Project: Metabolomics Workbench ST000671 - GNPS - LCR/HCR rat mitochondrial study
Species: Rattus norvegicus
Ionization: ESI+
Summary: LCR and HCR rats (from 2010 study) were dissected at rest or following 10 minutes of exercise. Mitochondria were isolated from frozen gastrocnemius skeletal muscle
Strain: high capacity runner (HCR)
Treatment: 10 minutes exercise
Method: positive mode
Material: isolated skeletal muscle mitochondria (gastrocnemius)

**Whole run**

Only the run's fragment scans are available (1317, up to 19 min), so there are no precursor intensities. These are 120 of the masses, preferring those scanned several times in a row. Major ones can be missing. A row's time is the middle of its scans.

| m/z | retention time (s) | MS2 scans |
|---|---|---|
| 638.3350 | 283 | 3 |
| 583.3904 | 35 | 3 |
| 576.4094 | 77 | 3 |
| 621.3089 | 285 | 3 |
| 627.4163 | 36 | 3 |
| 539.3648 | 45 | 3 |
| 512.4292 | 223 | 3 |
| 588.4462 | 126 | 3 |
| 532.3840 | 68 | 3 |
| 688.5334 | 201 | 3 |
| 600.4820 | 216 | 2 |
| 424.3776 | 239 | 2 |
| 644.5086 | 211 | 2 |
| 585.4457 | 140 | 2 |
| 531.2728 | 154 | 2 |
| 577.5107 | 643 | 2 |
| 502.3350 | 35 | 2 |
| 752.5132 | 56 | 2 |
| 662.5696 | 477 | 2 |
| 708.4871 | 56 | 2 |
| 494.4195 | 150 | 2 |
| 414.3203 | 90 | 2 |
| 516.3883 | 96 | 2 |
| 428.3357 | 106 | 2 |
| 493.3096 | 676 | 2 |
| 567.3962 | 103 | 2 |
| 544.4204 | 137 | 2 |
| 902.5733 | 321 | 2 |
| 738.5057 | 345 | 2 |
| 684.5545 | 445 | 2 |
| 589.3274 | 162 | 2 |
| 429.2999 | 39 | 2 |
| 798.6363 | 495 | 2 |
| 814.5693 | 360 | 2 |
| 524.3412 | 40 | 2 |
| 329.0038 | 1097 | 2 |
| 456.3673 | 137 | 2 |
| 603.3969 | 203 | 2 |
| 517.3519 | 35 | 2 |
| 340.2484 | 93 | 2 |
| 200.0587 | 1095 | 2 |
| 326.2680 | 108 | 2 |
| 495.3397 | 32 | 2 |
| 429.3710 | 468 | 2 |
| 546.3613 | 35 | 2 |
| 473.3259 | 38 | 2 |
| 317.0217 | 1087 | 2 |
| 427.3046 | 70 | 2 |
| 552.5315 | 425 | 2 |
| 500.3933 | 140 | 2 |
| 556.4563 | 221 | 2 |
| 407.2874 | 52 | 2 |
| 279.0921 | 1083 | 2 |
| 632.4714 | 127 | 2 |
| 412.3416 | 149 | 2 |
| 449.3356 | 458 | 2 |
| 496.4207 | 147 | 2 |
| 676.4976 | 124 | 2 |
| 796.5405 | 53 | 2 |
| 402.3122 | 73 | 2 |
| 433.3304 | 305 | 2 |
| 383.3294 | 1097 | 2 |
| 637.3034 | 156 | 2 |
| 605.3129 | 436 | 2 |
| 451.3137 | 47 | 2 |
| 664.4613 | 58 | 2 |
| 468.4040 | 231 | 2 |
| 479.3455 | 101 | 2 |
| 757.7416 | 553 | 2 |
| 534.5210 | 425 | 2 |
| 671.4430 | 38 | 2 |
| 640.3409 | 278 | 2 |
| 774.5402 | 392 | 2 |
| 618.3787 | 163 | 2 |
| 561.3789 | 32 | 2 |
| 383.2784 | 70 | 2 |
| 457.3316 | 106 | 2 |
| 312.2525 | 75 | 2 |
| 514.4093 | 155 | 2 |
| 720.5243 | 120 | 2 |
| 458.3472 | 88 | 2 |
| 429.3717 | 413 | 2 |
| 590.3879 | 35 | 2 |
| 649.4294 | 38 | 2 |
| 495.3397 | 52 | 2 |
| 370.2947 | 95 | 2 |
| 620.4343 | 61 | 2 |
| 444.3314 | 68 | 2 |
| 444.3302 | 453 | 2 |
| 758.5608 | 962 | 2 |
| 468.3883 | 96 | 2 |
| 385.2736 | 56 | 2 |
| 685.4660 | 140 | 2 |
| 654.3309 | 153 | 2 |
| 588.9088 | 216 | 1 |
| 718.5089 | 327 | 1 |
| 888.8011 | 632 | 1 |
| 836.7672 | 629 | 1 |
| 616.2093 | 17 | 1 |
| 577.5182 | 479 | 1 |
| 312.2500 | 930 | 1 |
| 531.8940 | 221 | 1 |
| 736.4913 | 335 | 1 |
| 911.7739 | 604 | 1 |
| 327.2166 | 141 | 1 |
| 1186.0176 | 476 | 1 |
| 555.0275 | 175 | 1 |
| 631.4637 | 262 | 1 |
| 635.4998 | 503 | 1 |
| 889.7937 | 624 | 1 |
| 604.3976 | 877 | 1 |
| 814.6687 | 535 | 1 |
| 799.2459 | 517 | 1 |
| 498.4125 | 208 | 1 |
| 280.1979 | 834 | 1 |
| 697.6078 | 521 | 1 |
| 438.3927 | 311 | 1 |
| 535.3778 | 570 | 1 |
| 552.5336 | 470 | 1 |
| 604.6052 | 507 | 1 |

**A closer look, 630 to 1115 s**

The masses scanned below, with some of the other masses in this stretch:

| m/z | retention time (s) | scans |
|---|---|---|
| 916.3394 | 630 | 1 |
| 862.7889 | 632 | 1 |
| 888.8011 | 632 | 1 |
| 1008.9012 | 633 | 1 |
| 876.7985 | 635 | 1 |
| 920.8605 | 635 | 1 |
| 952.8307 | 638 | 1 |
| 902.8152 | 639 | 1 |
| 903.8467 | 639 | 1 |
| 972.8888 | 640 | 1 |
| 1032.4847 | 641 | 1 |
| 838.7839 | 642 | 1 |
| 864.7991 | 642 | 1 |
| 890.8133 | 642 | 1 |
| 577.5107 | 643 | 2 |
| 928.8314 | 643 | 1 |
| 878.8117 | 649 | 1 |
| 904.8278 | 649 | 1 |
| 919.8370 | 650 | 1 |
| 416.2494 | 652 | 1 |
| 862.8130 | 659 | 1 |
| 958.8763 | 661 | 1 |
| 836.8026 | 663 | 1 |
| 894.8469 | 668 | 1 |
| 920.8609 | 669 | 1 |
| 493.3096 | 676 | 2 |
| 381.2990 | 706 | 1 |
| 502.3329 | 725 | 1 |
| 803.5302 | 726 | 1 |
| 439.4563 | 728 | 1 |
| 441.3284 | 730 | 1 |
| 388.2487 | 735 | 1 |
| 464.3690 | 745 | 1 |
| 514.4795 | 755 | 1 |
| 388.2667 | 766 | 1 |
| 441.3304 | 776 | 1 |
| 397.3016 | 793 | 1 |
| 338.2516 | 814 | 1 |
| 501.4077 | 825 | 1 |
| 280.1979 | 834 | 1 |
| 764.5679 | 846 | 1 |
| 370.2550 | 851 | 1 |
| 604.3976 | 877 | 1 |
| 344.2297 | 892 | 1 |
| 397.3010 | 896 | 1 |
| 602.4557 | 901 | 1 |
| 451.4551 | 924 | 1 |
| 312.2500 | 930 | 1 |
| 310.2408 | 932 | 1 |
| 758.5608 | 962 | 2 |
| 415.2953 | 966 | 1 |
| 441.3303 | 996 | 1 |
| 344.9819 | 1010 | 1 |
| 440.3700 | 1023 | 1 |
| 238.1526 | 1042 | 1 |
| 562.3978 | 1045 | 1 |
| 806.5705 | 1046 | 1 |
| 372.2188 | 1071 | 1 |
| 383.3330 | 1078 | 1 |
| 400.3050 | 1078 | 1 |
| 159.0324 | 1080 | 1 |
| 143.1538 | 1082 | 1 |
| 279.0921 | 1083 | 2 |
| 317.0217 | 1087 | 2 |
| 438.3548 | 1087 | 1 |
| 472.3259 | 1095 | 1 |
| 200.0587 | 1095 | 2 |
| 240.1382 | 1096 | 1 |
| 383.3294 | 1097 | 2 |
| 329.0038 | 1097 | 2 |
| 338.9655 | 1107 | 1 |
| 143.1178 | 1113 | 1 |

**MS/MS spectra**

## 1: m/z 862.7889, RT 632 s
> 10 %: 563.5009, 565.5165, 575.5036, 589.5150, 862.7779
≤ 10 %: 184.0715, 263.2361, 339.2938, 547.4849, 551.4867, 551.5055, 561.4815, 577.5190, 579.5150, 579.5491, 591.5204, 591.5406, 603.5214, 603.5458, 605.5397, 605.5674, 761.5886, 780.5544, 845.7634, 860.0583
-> Composition C54H104NO6+; not identified further. Likely class: Glycerolipids.
Peaks: 862.7779: C54H104NO6+ (precursor) | 845.7634: C54H101O6+ (loss of NH3) | 605.5397: C38H71NO4+• | 603.5214: C38H69NO4+• | 589.5150: C38H69O4+ | 577.5190: C37H69O4+ | 575.5036: C37H67O4+ | 565.5165: C36H69O4+ | 563.5009: C36H67O4+ | 551.5055: C35H67O4+ | 263.2361: C18H31O+

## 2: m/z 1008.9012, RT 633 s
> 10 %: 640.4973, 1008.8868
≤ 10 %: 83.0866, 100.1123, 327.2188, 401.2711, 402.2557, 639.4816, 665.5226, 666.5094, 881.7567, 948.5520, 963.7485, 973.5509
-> Small ions: 100.1123 C6H14N+, 83.0866 C6H11+. No formula scored well. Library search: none.

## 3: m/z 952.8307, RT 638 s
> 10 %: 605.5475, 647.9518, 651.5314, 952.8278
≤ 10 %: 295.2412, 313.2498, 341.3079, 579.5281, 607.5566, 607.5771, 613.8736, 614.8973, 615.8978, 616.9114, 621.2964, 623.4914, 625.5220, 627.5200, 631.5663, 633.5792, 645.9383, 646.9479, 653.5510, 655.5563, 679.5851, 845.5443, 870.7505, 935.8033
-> [M+NH4]+ of TG 58:6, C61H106O6 (rule-based lipid annotation).
Peaks: 952.8278: C61H110NO6+ (precursor) | 935.8033: C61H107O6+ (loss of NH3) | 870.7505: C55H100NO6+ (loss of C6H10) | 679.5851: C42H79O6+ | 653.5510: C43H73O4+ | 651.5314: C43H71O4+ | 631.5663: C41H75O4+ | 625.5220: C41H69O4+ | 607.5771: C43H75O+ | 605.5475: C39H73O4+ | 295.2412: C22H31+

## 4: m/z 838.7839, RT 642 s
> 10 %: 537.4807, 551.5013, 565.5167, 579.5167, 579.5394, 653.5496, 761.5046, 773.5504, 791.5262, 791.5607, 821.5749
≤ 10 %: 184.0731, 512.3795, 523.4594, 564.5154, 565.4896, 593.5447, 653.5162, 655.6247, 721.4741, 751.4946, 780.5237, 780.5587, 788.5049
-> Level 3: TG 49:0 | C52H100O6 | [M+NH4]+.
Peaks: 655.6247: C41H83O5+ (loss of C11H21NO) | 565.5167: C36H69O4+ | 551.5013: C35H67O4+

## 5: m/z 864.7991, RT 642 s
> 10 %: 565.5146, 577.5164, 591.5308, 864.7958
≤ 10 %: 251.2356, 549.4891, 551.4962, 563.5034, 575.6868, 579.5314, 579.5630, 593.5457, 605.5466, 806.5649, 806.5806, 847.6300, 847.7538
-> [M+NH4]+ of TG 51:1, C54H102O6 (rule-based lipid annotation).
Peaks: 864.7958: C54H106NO6+ (precursor) | 605.5466: C39H73O4+ | 593.5457: C38H73O4+ | 591.5308: C38H71O4+ | 579.5314: C37H71O4+ | 577.5164: C37H69O4+ | 565.5146: C36H69O4+ | 563.5034: C36H67O4+ | 549.4891: C35H65O4+

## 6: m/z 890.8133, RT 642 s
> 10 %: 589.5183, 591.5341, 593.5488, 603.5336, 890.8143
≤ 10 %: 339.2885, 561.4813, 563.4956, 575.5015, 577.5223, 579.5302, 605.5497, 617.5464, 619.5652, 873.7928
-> Level 3: TG 53:2 | C56H104O6 | [M+NH4]+.
Peaks: 890.8143: C56H108NO6+ (precursor) | 617.5464: C40H73O4+ | 605.5497: C39H73O4+ | 603.5336: C39H71O4+ | 593.5488: C38H73O4+ | 591.5341: C38H71O4+ | 589.5183: C38H69O4+ | 579.5302: C37H71O4+ | 577.5223: C37H69O4+ | 575.5015: C37H67O4+

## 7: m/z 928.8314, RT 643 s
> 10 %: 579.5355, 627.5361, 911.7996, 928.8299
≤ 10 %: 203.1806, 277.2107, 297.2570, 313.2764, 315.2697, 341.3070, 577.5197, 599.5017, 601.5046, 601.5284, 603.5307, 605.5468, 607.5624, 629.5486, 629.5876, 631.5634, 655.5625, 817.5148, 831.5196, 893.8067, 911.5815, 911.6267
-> Level 3: TG 56:4 | C59H106O6 | [M+NH4]+.
Peaks: 928.8299: C59H110NO6+ (precursor) | 911.7996: C59H107O6+ (loss of NH3) | 655.5625: C43H75O4+ | 631.5634: C41H75O4+ | 629.5486: C41H73O4+ | 627.5361: C41H71O4+ | 607.5624: C39H75O4+ | 605.5468: C39H73O4+ | 603.5307: C39H71O4+ | 599.5017: C39H67O4+ | 579.5355: C37H71O4+ | 315.2697: C22H35O+ | 297.2570: C22H33+

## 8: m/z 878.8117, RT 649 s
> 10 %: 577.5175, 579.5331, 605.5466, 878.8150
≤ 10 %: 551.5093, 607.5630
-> Level 3: TG 52:1 | C55H104O6 | [M+NH4]+.
Peaks: 878.8150: C55H108NO6+ (precursor) | 607.5630: C39H75O4+ | 605.5466: C39H73O4+ | 579.5331: C37H71O4+ | 577.5175: C37H69O4+

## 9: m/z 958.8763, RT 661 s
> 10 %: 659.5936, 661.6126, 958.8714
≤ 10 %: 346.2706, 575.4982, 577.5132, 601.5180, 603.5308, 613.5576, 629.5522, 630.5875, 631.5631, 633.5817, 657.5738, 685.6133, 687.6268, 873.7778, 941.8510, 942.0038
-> Composition C61H116NO6+; not identified further. Likely class: Glycerolipids.
Peaks: 958.8714: C61H116NO6+ (precursor) | 941.8510: C61H113O6+ (loss of NH3) | 873.7778: C55H103NO6+• | 687.6268: C45H83O4+ | 685.6133: C45H81O4+ | 661.6126: C43H81O4+ | 659.5936: C43H79O4+ | 633.5817: C41H77O4+ | 631.5631: C41H75O4+ | 613.5576: C41H73O3+ | 603.5308: C39H71O4+ | 601.5180: C39H69O4+

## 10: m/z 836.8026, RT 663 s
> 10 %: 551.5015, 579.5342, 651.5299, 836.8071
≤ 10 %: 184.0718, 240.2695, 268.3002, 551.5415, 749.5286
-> Likely formula C53H102O5 ([M+NH4]+, ion C53H106NO5+).
Peaks: 836.8071: C53H106NO5+ (precursor) | 579.5342: C37H71O4+ | 551.5015: C35H67O4+ | 240.2695: C16H34N+

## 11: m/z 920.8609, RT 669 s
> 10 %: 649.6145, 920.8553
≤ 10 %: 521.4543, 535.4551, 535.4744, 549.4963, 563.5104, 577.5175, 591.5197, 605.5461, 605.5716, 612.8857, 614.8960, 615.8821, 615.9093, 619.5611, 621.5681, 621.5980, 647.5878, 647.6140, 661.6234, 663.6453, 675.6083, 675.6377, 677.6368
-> Composition C58H114NO6+; not identified further. Likely class: Glycerolipids.
Peaks: 920.8553: C58H114NO6+ (precursor) | 649.6145: C42H81O4+ | 647.5878: C41H77NO4+• | 619.5611: C40H75O4+ | 605.5461: C39H73O4+ | 591.5197: C37H69NO4+• | 577.5175: C37H69O4+ | 535.4744: C34H63O4+ | 521.4543: C33H61O4+

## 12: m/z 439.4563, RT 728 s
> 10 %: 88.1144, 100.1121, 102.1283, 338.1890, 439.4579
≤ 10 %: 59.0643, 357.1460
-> Small ions: 102.1283 C6H16N+, 100.1121 C6H14N+. No formula scored well. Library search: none.

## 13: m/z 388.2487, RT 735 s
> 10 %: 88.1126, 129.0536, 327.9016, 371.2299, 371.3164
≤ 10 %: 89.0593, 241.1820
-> Small ions: 89.0593 C4H9O2+, 88.1126 C5H14N+. No formula scored well. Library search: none.

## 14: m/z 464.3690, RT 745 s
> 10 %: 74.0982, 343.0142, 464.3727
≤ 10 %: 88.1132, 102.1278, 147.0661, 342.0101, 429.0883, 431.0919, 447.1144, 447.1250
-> Small ions: 102.1278 C6H16N+, 88.1132 C5H14N+. No formula scored well. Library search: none.

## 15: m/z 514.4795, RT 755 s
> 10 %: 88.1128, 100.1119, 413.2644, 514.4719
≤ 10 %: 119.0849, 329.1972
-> Small ions: 100.1119 C6H14N+, 88.1128 C5H14N+. Candidate ion formulas, none certain: C31H64NO4+ 0.64. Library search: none.

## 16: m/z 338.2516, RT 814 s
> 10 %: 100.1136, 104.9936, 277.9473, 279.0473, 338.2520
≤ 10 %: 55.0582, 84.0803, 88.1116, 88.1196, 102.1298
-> Small ions: 88.1116 C5H14N+, 84.0803 C5H10N+. No formula scored well. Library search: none.

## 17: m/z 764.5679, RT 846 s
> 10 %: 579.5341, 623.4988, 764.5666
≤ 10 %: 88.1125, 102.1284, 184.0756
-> Small ions: 102.1284 C6H16N+, 88.1125 C5H14N+. No formula scored well. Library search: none.

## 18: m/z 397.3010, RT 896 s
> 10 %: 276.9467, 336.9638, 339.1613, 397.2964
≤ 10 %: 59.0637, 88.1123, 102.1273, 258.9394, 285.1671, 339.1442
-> Small ions: 102.1273 C6H16N+, 88.1123 C5H14N+. No formula scored well. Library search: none.

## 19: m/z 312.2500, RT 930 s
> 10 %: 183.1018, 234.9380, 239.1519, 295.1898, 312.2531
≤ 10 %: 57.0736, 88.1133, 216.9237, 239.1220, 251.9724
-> Tentative composition C18H34NO3+.
Peaks: 312.2531: C18H34NO3+ (precursor) | 183.1018: C10H15O3+ (loss of C8H19N)

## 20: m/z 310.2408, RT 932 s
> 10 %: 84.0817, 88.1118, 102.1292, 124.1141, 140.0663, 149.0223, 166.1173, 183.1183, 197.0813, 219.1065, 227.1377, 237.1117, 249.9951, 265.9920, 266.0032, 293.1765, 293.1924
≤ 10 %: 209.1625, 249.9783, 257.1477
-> Small ions: 88.1118 C5H14N+, 84.0817 C5H10N+. No formula scored well. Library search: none.

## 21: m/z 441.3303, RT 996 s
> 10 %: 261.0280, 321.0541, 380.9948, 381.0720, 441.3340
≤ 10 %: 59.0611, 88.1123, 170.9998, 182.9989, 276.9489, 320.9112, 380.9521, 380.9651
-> Small ions: 88.1123 C5H14N+, 59.0611 C2H7N2+. No formula scored well. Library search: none.

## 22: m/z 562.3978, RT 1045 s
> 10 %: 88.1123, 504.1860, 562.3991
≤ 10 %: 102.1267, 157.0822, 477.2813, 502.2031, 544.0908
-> Small ions: 102.1267 C6H16N+, 88.1123 C5H14N+. No formula scored well. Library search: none.

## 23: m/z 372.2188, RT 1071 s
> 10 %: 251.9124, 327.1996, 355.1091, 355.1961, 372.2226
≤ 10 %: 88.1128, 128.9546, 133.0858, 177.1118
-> Mass differences fit CH3NO to 327.1996. Small ions: 88.1128 C5H14N+. No formula scored well. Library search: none.

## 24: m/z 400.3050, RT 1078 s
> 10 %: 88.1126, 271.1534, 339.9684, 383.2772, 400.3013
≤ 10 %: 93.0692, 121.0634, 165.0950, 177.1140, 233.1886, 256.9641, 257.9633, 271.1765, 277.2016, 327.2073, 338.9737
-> Candidate ion formulas, none certain: C22H42NO5+ 0.84. Assuming C22H42NO5+: fragment formulas: 383.2772 C22H39O5+, 271.1534 C14H23O5+, 93.0692 C7H9+. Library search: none.

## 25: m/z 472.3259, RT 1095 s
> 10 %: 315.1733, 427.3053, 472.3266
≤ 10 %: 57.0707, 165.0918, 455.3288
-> Mass differences fit CH3NO to 427.3053. Small ions: 165.0918 C10H13O2+, 57.0707 C4H9+. No formula scored well. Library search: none.

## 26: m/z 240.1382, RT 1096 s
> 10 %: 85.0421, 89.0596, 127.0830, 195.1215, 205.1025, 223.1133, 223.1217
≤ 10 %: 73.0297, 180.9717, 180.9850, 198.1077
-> Mass differences fit NH3 to 223.1133, H2O + NH3 to 205.1025. Small ions: 89.0596 C4H9O2+. No formula scored well. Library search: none.

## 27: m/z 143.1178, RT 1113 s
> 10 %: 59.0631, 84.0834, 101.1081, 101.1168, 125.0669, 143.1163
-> Likely formula C7H14N2O ([M+H]+, ion C7H15N2O+).

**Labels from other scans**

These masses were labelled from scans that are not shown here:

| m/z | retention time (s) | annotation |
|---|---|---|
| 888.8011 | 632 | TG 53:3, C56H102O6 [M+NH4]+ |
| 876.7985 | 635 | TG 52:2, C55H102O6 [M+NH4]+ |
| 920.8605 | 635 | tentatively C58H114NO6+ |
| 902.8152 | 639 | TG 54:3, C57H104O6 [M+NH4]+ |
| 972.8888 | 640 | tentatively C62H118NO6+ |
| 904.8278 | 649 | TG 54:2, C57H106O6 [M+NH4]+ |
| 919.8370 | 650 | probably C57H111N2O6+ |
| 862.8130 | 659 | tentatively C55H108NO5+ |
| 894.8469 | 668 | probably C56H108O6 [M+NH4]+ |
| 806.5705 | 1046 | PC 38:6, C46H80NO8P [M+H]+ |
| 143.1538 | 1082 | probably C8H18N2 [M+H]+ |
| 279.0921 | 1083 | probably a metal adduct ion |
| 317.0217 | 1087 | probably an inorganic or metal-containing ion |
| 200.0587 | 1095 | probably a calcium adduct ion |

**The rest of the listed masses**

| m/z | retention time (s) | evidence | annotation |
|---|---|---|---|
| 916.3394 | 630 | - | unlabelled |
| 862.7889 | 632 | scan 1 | C54H104NO6+ |
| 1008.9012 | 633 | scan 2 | unlabelled |
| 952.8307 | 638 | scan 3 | TG 58:6, C61H106O6 [M+NH4]+ |
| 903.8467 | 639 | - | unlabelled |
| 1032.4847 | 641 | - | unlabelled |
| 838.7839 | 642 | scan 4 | TG 49:0, C52H100O6 [M+NH4]+ |
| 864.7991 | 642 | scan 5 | TG 51:1, C54H102O6 [M+NH4]+ |
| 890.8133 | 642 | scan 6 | TG 53:2, C56H104O6 [M+NH4]+ |
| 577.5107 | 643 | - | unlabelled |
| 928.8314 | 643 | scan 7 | TG 56:4, C59H106O6 [M+NH4]+ |
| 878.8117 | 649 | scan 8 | TG 52:1, C55H104O6 [M+NH4]+ |
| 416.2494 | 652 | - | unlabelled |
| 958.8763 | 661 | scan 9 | C61H116NO6+ |
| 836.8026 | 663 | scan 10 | probably C53H102O5 [M+NH4]+ |
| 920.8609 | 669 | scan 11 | C58H114NO6+ |
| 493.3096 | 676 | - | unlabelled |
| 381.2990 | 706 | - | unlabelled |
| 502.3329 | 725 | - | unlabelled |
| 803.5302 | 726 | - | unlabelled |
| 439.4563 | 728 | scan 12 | unlabelled |
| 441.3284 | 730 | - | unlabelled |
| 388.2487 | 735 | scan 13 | unlabelled |
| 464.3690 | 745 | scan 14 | unlabelled |
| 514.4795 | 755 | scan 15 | unlabelled |
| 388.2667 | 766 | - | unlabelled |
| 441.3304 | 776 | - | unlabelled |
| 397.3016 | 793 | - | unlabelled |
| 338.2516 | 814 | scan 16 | unlabelled |
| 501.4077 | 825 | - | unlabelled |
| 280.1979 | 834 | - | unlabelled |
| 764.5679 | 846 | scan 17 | unlabelled |
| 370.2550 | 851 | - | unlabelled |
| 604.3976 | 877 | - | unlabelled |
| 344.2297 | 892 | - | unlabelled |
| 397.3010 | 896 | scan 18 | unlabelled |
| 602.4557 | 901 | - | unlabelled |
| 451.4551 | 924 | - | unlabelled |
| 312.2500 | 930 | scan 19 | tentatively C18H34NO3+ |
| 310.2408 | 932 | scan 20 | unlabelled |
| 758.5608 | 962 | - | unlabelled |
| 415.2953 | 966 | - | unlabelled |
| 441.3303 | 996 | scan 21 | unlabelled |
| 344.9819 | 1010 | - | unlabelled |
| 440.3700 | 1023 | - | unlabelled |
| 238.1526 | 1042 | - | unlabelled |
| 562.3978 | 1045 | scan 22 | unlabelled |
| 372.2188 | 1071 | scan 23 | unlabelled |
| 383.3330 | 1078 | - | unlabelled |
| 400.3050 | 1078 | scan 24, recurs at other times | unlabelled (perhaps background, or a peak's tail) |
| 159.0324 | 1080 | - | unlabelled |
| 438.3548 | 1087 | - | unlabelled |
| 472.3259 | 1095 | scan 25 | unlabelled |
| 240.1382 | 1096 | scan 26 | unlabelled |
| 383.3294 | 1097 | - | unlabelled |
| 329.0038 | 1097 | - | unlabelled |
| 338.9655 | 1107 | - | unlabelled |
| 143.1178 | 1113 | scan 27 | probably C7H14N2O [M+H]+ |